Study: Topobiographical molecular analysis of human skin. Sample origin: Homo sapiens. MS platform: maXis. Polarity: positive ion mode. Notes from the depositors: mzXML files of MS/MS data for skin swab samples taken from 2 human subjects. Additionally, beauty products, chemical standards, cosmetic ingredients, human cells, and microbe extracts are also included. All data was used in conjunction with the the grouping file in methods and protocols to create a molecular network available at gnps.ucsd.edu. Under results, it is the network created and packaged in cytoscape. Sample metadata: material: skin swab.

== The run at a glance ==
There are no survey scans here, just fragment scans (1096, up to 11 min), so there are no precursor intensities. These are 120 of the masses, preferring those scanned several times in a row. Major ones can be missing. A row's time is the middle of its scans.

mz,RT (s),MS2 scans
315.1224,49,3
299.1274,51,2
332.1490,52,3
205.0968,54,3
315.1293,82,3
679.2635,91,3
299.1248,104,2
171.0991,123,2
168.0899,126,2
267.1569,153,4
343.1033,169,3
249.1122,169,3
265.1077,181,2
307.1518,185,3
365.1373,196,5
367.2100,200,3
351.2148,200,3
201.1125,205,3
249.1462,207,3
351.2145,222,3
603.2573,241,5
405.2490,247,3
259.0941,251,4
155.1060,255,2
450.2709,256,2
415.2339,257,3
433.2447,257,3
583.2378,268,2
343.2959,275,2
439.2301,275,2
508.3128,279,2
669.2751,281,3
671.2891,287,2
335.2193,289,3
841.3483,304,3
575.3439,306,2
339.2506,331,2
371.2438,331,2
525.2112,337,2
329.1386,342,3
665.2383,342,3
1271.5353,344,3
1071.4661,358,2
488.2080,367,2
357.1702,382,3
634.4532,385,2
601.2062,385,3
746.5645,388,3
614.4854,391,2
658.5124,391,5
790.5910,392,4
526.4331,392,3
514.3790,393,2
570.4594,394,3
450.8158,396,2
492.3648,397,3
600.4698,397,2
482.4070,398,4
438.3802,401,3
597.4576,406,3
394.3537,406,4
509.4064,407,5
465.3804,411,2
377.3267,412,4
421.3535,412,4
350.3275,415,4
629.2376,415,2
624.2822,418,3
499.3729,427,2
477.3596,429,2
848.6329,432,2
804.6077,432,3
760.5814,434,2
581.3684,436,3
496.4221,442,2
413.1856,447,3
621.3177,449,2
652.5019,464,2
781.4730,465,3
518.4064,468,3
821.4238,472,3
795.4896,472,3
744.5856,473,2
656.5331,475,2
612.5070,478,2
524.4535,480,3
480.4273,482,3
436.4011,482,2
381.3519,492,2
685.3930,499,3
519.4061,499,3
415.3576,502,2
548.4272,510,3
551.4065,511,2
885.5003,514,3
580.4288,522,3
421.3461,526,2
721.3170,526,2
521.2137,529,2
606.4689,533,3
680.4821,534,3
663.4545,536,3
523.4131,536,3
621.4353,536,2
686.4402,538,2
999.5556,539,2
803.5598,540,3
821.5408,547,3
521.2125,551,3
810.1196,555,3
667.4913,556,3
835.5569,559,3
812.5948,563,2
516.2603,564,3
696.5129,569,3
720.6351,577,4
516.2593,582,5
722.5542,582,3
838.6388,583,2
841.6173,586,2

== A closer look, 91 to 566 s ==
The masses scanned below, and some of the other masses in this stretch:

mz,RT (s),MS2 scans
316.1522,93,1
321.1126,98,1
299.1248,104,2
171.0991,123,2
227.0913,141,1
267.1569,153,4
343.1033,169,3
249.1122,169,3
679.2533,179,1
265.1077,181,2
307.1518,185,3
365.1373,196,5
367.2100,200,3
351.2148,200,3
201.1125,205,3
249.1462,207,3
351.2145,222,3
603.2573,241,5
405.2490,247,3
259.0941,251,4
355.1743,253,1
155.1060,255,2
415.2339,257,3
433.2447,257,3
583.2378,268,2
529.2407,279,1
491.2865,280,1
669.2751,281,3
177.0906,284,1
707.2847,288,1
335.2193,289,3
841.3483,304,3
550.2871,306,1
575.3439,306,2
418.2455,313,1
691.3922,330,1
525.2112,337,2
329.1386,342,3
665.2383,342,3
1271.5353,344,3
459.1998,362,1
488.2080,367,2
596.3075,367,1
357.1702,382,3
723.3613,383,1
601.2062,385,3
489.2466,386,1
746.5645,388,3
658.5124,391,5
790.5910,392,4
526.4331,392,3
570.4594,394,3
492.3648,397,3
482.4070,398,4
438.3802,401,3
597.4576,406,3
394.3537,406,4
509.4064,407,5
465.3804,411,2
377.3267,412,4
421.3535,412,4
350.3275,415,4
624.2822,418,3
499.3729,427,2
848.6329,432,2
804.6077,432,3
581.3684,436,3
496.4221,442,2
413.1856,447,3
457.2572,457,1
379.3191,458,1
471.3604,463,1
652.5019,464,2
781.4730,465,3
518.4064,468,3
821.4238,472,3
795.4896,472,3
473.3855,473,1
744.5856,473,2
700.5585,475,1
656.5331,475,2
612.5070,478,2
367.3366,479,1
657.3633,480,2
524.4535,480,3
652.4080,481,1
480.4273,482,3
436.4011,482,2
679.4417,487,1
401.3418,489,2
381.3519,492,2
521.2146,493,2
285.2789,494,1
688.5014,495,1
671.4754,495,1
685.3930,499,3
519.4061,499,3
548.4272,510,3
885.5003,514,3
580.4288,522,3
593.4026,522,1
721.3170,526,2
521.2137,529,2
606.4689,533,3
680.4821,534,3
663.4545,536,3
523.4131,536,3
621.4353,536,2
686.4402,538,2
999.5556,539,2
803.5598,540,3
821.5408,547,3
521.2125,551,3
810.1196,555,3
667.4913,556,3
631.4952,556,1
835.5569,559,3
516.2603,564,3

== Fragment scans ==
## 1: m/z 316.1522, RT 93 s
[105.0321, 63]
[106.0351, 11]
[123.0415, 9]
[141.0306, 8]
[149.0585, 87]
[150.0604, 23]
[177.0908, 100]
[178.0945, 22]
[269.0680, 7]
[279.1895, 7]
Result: Tentative composition C18H22NO4+. A better scan would help confirm this. Confidence 0.74.
Assigned peaks:
- m/z 105.0321 C7H5O+
- m/z 123.0415 C7H7O2+
- m/z 149.0585 C9H9O2+
- m/z 177.0908 C11H13O2+

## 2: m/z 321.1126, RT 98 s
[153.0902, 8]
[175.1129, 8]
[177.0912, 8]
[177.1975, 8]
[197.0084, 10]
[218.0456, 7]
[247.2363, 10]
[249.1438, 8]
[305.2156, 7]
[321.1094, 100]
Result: Tentative composition C18H18NaO4+. This ion alone may not settle the call.

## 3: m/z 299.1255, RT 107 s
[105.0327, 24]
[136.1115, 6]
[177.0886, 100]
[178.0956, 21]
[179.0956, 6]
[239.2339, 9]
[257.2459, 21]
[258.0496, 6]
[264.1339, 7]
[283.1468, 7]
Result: Likely formula C18H18O4 ([M+H]+, ion C18H19O4+). Confidence 0.87. Likely class: Benzene and substituted derivatives. A better scan would help confirm this.
Ranked candidates for C18H18O4 [M+H]+:
- 4-benzoyloxybutyl benzoate, O=C(OCCCCOC(=O)c1ccccc1)c1ccccc1: 14%
- 3-benzoyloxybutyl benzoate, CC(CCOC(=O)c1ccccc1)OC(=O)c1ccccc1: 7%
- 3-benzoyloxybutan-2-yl benzoate, CC(OC(=O)c1ccccc1)C(C)OC(=O)c1ccccc1: 4%
- 2-benzoyloxybutyl benzoate, CCC(COC(=O)c1ccccc1)OC(=O)c1ccccc1: 4%
- none of these: 71%
Assigned peaks:
- m/z 105.0327 C7H5O+
- m/z 177.0886 C11H13O2+

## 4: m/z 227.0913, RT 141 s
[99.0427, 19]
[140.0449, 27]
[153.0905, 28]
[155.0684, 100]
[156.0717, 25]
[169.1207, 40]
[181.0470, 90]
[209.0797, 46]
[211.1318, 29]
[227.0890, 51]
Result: Tentative composition C11H15O5+. Confidence 0.86.
Ranked candidates for C11H14O5 [M+H]+:
- COc1cc(C(=O)CCO)cc(OC)c1O: 35%
- 4-hydroxy-3-(2-hydroxypropyl)-5-methoxybenzoic acid, COc1cc(C(=O)O)cc(CC(C)O)c1O: 5%
- none of these: 60%
Assigned peaks:
- m/z 99.0427 C5H7O2+
- m/z 153.0905 C9H13O2+ loss of C2H2O3
- m/z 155.0684 C8H11O3+ loss of C3H4O2
- m/z 181.0470 C9H9O4+ loss of C2H6O
- m/z 209.0797 C11H13O4+ loss of H2O
- m/z 227.0890 C11H15O5+ (precursor)

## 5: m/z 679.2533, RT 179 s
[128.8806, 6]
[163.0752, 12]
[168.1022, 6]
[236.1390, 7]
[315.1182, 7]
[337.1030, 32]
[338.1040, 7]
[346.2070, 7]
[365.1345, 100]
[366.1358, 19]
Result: Tentative composition C38H40NaO10+. This ion alone may not settle the call. Confidence 0.72.
Assigned peaks:
- m/z 163.0752 C10H11O2+

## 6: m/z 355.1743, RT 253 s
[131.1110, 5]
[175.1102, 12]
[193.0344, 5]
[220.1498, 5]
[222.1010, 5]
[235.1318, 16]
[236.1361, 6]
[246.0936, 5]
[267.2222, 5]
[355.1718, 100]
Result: Tentative composition C16H28NaO7+. This ion alone may not settle the call.

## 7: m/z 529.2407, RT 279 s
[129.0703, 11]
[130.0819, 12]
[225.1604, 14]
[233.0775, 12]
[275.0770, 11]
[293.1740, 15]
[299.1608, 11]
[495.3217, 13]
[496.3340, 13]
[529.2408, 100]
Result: Composition C24H42KO10+; not identified further. This ion alone may not settle the call.

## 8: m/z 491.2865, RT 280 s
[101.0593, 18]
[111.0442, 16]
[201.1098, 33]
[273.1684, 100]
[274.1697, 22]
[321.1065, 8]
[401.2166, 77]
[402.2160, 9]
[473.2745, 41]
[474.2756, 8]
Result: Tentatively O=C(CCCCC(=O)OCCCCOC(=O)CCCCC(=O)OCCCCO)OCCCCO (C24H42O10, [M+H]+). Confidence 0.61. Likely class: Carboxylic acids and derivatives.
Ranked candidates for C24H42O10 [M+H]+:
- O=C(CCCCC(=O)OCCCCOC(=O)CCCCC(=O)OCCCCO)OCCCCO: 61%
- none of these: 39%
Assigned peaks:
- m/z 101.0593 C5H9O2+
- m/z 111.0442 C6H7O2+
- m/z 201.1098 C10H17O4+
- m/z 273.1684 C14H25O5+
- m/z 401.2166 C20H33O8+ loss of C4H10O2
- m/z 473.2745 C24H41O9+ loss of H2O

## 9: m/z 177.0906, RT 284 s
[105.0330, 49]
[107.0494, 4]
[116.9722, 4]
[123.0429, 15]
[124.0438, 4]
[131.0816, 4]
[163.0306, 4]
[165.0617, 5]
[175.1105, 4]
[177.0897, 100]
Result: Tentative composition C11H13O2+. Possibly formed in the source. Confidence 0.71.
Assigned peaks:
- m/z 105.0330 C7H5O+ loss of C4H8O
- m/z 107.0494 C7H7O+ loss of C4H6O
- m/z 123.0429 C7H7O2+ loss of C4H6
- m/z 177.0897 C11H13O2+ (precursor)

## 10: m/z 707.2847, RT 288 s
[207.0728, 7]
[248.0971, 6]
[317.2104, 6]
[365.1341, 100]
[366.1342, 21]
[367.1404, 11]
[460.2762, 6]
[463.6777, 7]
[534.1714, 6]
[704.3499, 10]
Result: Tentatively Di(propylene glycol) dibenzoate, CC(COCC(C)OC(=O)c1ccccc1)OC(=O)c1ccccc1 or a related isomer (C20H22O5, [2M+Na]+). This ion alone may not settle the call. Confidence 0.50.

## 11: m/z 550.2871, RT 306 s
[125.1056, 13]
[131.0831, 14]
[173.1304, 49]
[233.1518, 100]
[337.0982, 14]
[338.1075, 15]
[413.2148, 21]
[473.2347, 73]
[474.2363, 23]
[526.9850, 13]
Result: Tentative composition C25H44NO12+. Confidence 0.60.
Assigned peaks:
- m/z 131.0831 C10H11+
- m/z 173.1304 C13H17+
- m/z 233.1518 C15H21O2+
- m/z 338.1075 C12H20NO10+
- m/z 413.2148 C21H33O8+
- m/z 473.2347 C23H37O10+ loss of C2H7NO2

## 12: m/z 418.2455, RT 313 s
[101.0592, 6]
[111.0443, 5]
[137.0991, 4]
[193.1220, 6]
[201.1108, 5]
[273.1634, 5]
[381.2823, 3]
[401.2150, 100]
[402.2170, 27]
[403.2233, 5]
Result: Tentatively (AA-BD)2 cylic, O=C1CCCCC(=O)OCCCCOC(=O)CCCCC(=O)OCCCCO1 (C20H32O8, [M+NH4]+). Confidence 0.54.
Ranked candidates for C20H32O8 [M+NH4]+:
- (AA-BD)2 cylic, O=C1CCCCC(=O)OCCCCOC(=O)CCCCC(=O)OCCCCO1: 54%
- none of these: 46%
Assigned peaks:
- m/z 101.0592 C5H9O2+
- m/z 111.0443 C6H7O2+
- m/z 193.1220 C12H17O2+
- m/z 201.1108 C10H17O4+
- m/z 401.2150 C20H33O8+ loss of NH3

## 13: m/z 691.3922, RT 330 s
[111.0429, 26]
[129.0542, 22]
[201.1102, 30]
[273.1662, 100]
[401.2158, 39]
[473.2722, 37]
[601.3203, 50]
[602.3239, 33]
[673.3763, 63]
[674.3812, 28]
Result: Likely formula C34H58O14 ([M+H]+, ion C34H59O14+). Confidence 0.72.
Assigned peaks:
- m/z 111.0429 C6H7O2+
- m/z 129.0542 C6H9O3+
- m/z 201.1102 C10H17O4+
- m/z 273.1662 C14H25O5+
- m/z 401.2158 C20H33O8+
- m/z 473.2722 C24H41O9+
- m/z 601.3203 C30H49O12+ loss of C4H10O2
- m/z 673.3763 C34H57O13+ loss of H2O

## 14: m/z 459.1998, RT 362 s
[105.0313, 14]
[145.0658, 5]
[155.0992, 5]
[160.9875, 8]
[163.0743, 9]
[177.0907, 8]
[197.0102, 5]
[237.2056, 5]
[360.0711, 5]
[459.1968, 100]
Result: Tentative composition C23H32NaO8+. This ion alone may not settle the call.

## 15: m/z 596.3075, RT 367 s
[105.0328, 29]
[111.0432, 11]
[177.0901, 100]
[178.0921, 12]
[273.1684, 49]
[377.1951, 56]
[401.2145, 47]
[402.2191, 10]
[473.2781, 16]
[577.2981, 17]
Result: Tentative composition C31H47O11+. The selected precursor is its M+1 isotope peak. Confidence 0.53.

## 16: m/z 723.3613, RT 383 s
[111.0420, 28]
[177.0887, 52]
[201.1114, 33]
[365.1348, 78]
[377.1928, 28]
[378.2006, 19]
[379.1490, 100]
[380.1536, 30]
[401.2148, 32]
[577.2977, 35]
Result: Tentative composition C37H55O14+. This ion alone may not settle the call. Confidence 0.60.
Assigned peaks:
- m/z 111.0420 C6H7O2+
- m/z 177.0887 C11H13O2+
- m/z 201.1114 C10H17O4+
- m/z 377.1928 C21H29O6+
- m/z 401.2148 C20H33O8+
- m/z 577.2977 C31H45O10+

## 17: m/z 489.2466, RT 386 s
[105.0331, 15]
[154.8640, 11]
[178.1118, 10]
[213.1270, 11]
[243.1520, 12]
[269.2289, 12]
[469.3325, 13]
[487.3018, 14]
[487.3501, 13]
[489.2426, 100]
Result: Tentative composition C25H38NaO8+. This ion alone may not settle the call.

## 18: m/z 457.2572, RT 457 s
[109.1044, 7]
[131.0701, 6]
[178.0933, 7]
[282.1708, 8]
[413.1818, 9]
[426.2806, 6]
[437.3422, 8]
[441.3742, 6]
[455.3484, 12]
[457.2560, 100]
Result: Composition C25H38NaO6+; not identified further. This ion alone may not settle the call.

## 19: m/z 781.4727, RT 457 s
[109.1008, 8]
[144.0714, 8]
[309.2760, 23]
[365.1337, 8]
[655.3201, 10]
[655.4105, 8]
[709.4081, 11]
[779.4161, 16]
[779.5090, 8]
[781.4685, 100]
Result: Tentative composition C40H70NaO13+. This ion alone may not settle the call. Confidence 0.68.
Assigned peaks:
- m/z 109.1008 C8H13+
- m/z 655.3201 C31H52NaO13+
- m/z 781.4685 C40H70NaO13+ (precursor)

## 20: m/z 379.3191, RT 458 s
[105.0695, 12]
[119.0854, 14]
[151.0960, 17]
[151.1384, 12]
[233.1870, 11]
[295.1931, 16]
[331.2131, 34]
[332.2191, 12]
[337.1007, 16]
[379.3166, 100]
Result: Tentative composition C22H44NaO3+. This ion alone may not settle the call.

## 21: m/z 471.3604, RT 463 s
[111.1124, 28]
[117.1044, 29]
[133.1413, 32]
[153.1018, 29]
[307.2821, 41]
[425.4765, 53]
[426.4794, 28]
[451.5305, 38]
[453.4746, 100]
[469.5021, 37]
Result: Tentative composition C25H52NaO6+. This ion alone may not settle the call.

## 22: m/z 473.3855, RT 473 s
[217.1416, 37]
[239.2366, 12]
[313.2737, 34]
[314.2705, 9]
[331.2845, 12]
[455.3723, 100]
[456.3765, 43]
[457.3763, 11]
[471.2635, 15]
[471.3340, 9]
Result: Tentative composition C27H53O6+.
Assigned peaks:
- m/z 217.1416 C11H21O4+
- m/z 239.2366 C16H31O+
- m/z 313.2737 C19H37O3+
- m/z 331.2845 C19H39O4+
- m/z 455.3723 C27H51O5+ loss of H2O

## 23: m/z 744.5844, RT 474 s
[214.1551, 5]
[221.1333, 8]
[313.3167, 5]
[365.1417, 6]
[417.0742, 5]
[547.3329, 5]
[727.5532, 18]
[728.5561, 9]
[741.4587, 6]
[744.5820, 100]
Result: Composition C38H82NO12+; not identified further. A better scan would help confirm this.

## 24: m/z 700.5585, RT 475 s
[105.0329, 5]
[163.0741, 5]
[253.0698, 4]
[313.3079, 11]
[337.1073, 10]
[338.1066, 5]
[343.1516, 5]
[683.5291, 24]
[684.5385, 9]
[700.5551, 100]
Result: Tentative composition C36H78NO11+. A better scan would help confirm this.

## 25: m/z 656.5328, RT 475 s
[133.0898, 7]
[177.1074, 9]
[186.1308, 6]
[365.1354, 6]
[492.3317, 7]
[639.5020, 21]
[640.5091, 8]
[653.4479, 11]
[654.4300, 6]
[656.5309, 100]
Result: Tentative composition C34H74NO10+. A better scan would help confirm this.

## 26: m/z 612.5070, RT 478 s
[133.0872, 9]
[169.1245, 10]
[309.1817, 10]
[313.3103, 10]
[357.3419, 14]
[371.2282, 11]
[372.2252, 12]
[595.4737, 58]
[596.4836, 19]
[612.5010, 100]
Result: Tentative composition C32H70NO9+. A better scan would help confirm this.

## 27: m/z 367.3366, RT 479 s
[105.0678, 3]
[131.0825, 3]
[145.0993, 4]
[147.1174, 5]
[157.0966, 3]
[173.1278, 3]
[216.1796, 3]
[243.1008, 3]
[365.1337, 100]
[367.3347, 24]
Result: Tentative composition C27H43+. A better scan would help confirm this. Some main peaks are unassigned, so the spectrum may be mixed.

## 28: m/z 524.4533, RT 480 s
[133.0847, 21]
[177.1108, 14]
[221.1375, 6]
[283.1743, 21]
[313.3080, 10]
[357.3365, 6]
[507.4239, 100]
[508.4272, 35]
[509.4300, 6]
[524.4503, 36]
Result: Tentatively CCCCCCCCCCCCCCCCOCCOCCOCCOCCOCCOCCO or a related isomer (C28H58O7, [M+NH4]+). Confidence 0.51. Likely class: Organooxygen compounds.
Assigned peaks:
- m/z 283.1743 C12H27O7+
- m/z 507.4239 C28H59O7+ loss of NH3
- m/z 524.4503 C28H62NO7+ (precursor)

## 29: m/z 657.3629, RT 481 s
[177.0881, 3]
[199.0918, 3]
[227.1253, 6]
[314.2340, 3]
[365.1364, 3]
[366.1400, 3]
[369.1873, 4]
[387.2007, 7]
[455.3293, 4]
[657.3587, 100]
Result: Likely formula C35H54O10 ([M+Na]+, ion C35H54NaO10+). Confidence 0.84. Likely class: Benzene and substituted derivatives. This ion alone may not settle the call.
Assigned peaks:
- m/z 199.0918 C8H16NaO4+
- m/z 657.3587 C35H54NaO10+ (precursor)

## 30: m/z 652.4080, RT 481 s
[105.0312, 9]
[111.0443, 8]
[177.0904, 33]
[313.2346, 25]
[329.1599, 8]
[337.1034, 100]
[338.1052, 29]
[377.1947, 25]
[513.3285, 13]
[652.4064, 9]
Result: Appears at about the same time as scan 29, and together they fit one molecule, C35H54O10, as [M+Na]+ there and [M+NH4]+ here. That would make the ion C35H58NO10+.
Assigned peaks:
- m/z 105.0312 C7H5O+
- m/z 111.0443 C6H7O2+
- m/z 177.0904 C11H13O2+
- m/z 313.2346 C18H33O4+
- m/z 329.1599 C16H25O7+
- m/z 337.1034 C20H17O5+
- m/z 377.1947 C21H29O6+
- m/z 652.4064 C35H58NO10+ (precursor)

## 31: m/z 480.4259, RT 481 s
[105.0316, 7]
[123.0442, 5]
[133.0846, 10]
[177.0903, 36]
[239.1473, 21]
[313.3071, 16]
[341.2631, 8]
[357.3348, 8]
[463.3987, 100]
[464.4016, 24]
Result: Tentative composition C26H58NO6+. Confidence 0.71.
Ranked candidates for C26H54O6 [M+NH4]+:
- 2-[2-[2-[2-(2-hexadecoxyethoxy)ethoxy]ethoxy]ethoxy]ethanol, CCCCCCCCCCCCCCCCOCCOCCOCCOCCOCCO: 50%
- none of these: 50%
Assigned peaks:
- m/z 105.0316 C7H5O+
- m/z 123.0442 C7H7O2+
- m/z 239.1473 C10H23O6+
- m/z 463.3987 C26H55O6+ loss of NH3

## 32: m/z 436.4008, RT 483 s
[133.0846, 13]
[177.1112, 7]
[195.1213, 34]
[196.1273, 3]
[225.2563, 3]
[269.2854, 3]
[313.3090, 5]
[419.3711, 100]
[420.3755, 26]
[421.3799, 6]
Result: Tentatively 2-[2-[2-(2-hexadecoxyethoxy)ethoxy]ethoxy]ethanol, CCCCCCCCCCCCCCCCOCCOCCOCCOCCO or a related isomer (C24H50O5, [M+NH4]+). Confidence 0.54. Likely class: Organooxygen compounds.
Assigned peaks:
- m/z 195.1213 C8H19O5+
- m/z 419.3711 C24H51O5+ loss of NH3

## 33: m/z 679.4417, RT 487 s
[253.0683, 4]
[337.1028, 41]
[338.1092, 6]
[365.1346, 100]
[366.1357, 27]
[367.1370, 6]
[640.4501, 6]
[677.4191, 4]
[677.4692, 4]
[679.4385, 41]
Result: Tentative composition C36H64NaO10+. This ion alone may not settle the call. Confidence 0.53.

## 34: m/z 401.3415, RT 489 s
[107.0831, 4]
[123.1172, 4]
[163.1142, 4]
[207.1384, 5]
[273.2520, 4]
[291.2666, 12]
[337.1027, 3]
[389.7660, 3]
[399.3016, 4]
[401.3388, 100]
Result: Composition C27H45O2+; not identified further.

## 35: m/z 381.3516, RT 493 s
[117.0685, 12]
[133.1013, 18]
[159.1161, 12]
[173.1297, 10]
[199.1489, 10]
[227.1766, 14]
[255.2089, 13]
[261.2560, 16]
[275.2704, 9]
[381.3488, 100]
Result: Tentative composition C28H45+. A better scan would help confirm this. Confidence 0.74.
Ranked candidates for C28H44 [M+H]+:
- C=C(CCC(C)C1CCC2C3CC=C4C=CCCC4(C)C3CCC12C)C(C)C: 9%
- CC(C)C(C)CCC(C)C1CCC2C3C=CC4=CC=CCC4(C)C3CCC12C: 3%
- CC(C)CCCC(C)C1CCC2C3=CC=C4C=CCCC4(C)C3(C)CCC21C: 3%
- none of these: 85%
Assigned peaks:
- m/z 117.0685 C9H9+
- m/z 133.1013 C10H13+
- m/z 159.1161 C12H15+
- m/z 173.1297 C13H17+
- m/z 199.1489 C15H19+
- m/z 227.1766 C17H23+
- m/z 255.2089 C19H27+
- m/z 261.2560 C19H33+
- m/z 275.2704 C20H35+
- m/z 381.3488 C28H45+ (precursor)

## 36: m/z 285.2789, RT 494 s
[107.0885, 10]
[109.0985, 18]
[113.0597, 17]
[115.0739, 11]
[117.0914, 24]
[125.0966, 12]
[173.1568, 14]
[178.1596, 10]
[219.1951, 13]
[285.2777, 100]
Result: Tentative composition C18H37O2+.

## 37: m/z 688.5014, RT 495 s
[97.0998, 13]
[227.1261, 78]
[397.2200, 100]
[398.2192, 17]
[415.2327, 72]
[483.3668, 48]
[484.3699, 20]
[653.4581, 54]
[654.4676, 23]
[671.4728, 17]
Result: Composition C37H70NO10+; not identified further. Confidence 0.96. Likely class: Glycerolipids.
Assigned peaks:
- m/z 97.0998 C7H13+
- m/z 227.1261 C12H19O4+
- m/z 415.2327 C21H35O8+
- m/z 483.3668 C28H51O6+
- m/z 653.4581 C37H65O9+ loss of H2O + NH3
- m/z 671.4728 C37H67O10+ loss of NH3

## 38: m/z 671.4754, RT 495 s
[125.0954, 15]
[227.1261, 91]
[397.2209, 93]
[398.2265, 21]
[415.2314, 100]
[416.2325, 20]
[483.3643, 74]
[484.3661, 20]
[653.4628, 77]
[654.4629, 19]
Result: Tentative composition C37H67O10+.
Assigned peaks:
- m/z 125.0954 C8H13O+
- m/z 227.1261 C12H19O4+
- m/z 397.2209 C21H33O7+
- m/z 415.2314 C21H35O8+
- m/z 483.3643 C28H51O6+
- m/z 653.4628 C37H65O9+ loss of H2O

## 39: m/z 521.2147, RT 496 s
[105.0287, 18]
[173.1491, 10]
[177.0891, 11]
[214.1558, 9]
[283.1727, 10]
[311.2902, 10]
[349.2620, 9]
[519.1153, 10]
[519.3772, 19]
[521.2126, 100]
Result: Tentative composition C28H34NaO8+. This ion alone may not settle the call.

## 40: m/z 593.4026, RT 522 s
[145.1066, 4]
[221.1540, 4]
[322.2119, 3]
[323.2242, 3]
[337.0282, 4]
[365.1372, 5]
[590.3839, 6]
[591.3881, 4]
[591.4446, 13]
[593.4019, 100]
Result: Tentative composition C32H58NaO8+. This ion alone may not settle the call.

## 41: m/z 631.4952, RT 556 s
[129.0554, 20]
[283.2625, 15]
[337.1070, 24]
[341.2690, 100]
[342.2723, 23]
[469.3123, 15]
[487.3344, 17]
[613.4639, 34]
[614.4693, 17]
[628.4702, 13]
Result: Likely formula C35H64O8 ([M+NH4]+, ion C35H68NO8+). The selected precursor is its M+1 isotope peak. Confidence 0.71.

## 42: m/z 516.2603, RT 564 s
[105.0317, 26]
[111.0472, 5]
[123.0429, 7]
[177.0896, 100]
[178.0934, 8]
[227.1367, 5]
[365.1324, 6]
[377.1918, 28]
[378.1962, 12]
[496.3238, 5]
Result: Likely formula C28H34O8 ([M+NH4]+, ion C28H38NO8+). Confidence 0.87.
Assigned peaks:
- m/z 105.0317 C7H5O+
- m/z 123.0429 C7H7O2+
- m/z 177.0896 C11H13O2+
- m/z 377.1918 C21H29O6+

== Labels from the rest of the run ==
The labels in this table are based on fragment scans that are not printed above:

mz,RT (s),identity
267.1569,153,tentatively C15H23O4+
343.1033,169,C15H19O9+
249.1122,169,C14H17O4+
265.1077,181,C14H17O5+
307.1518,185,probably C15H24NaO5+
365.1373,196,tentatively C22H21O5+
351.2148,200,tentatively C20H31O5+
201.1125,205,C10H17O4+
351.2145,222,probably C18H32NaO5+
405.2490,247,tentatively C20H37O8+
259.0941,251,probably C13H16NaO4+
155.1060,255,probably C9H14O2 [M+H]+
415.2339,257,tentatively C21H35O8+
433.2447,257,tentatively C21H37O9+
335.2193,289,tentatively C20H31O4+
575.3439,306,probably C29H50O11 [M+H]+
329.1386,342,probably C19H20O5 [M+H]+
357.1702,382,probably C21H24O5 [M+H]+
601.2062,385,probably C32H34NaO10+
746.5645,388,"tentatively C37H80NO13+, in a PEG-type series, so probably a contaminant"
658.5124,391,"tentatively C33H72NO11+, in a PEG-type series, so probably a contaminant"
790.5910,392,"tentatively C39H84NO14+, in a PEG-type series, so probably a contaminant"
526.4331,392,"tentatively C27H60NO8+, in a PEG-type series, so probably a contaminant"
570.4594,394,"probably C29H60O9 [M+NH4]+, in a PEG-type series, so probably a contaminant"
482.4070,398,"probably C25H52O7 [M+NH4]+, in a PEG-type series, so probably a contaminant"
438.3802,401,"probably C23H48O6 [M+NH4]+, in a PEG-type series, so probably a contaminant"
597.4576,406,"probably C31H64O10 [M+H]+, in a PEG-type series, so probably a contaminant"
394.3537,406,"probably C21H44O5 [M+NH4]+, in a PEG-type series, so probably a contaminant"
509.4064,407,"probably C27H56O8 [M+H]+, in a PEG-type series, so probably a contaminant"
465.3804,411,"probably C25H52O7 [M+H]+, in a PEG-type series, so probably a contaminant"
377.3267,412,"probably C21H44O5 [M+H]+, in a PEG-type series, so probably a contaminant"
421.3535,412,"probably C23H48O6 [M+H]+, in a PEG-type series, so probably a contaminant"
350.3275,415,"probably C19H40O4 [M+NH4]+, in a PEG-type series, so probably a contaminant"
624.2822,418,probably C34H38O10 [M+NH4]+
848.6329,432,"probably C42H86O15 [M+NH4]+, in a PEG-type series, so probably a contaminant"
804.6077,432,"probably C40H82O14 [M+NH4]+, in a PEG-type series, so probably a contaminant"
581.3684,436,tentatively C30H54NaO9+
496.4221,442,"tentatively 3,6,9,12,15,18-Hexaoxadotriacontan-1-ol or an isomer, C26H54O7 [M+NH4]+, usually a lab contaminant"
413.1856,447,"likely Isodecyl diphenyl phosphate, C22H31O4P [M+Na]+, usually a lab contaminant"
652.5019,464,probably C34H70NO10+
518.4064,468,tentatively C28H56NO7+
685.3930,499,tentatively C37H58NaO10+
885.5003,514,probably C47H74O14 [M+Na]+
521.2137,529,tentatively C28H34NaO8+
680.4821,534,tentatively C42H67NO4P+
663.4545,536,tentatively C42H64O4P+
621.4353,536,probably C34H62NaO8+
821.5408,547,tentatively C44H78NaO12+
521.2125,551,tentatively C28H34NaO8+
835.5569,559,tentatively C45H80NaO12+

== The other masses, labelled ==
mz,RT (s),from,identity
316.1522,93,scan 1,tentatively C18H22NO4+
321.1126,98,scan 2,tentatively C18H18NaO4+
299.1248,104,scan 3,probably C18H18O4 [M+H]+
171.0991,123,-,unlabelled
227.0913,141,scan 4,tentatively C11H15O5+
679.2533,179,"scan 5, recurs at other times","tentatively C38H40NaO10+ (perhaps background, or a peak's tail)"
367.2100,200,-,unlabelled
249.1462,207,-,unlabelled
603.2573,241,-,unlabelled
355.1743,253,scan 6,tentatively C16H28NaO7+
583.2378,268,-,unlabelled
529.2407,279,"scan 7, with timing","probably [M+K]+ of the molecule that gives 491.2865 (C24H42O10), usually a lab contaminant"
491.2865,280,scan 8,"tentatively O=C(CCCCC(=O)OCCCCOC(=O)CCCCC(=O)OCCCCO)OCCCCO, C24H42O10 [M+H]+, usually a lab contaminant"
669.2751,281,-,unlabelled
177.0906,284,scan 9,tentatively C11H13O2+
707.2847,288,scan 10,"tentatively Di(propylene glycol) dibenzoate or an isomer, C20H22O5 [2M+Na]+, usually a lab contaminant"
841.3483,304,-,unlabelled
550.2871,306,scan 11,tentatively C25H44NO12+
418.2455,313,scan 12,"tentatively (AA-BD)2 cylic, C20H32O8 [M+NH4]+, usually a lab contaminant"
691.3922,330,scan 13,probably C34H58O14 [M+H]+
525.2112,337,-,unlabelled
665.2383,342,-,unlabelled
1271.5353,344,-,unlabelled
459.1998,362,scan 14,tentatively C23H32NaO8+
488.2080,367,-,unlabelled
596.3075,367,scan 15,perhaps an isotope peak of C31H47O11+
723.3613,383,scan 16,tentatively C37H55O14+
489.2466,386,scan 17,tentatively C25H38NaO8+
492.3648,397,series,"likely an ethoxylated polymer, one of a series 44.026 Da apart in neutral mass"
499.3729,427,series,"likely an ethoxylated polymer, one of a series 44.026 Da apart in neutral mass"
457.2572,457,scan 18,probably C25H38NaO6+
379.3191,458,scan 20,tentatively C22H44NaO3+
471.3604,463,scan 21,tentatively C25H52NaO6+
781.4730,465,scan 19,tentatively C40H70NaO13+
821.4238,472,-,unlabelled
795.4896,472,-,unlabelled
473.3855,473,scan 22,tentatively C27H53O6+
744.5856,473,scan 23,"probably C38H82NO12+, in a PEG-type series, so probably a contaminant"
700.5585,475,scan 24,"tentatively C36H78NO11+, in a PEG-type series, so probably a contaminant"
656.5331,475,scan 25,"tentatively C34H74NO10+, in a PEG-type series, so probably a contaminant"
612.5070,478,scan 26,"tentatively C32H70NO9+, in a PEG-type series, so probably a contaminant"
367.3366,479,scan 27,tentatively C27H43+ (the spectrum may be mixed)
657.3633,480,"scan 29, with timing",probably [M+Na]+ of the molecule that gives 652.4080 (C35H54O10)
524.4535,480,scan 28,"tentatively CCCCCCCCCCCCCCCCOCCOCCOCCOCCOCCOCCO or an isomer, C28H58O7 [M+NH4]+, usually a lab contaminant"
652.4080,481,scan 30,probably C35H54O10 [M+NH4]+
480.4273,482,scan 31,"tentatively C26H58NO6+, in a PEG-type series, so probably a contaminant"
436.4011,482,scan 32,"tentatively 2-[2-[2-(2-hexadecoxyethoxy)ethoxy]ethoxy]ethanol or an isomer, C24H50O5 [M+NH4]+, usually a lab contaminant"
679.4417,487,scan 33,tentatively C36H64NaO10+
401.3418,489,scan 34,probably C27H45O2+
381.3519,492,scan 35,tentatively C28H45+
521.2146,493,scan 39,tentatively C28H34NaO8+
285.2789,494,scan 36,tentatively C18H37O2+
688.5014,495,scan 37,C37H70NO10+
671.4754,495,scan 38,tentatively C37H67O10+
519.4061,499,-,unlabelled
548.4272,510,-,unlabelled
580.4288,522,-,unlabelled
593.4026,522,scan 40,tentatively C32H58NaO8+
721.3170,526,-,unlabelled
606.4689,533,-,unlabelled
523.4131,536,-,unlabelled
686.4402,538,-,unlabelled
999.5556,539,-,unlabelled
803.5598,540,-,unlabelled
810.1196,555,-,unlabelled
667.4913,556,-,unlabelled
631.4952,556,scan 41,perhaps an isotope peak of C35H68NO8+
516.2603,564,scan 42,probably C28H34O8 [M+NH4]+

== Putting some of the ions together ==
- At 280 s, 2 masses probably come from one molecule, tentatively O=C(CCCCC(=O)OCCCCOC(=O)CCCCC(=O)OCCCCO)OCCCCO (C24H42O10), usually a lab contaminant: 491.2865 [M+H]+ and 529.2407 [M+K]+.
- At 481 s, 2 masses probably come from one molecule, C35H54O10: 652.4080 [M+NH4]+ and 657.3633 [M+Na]+.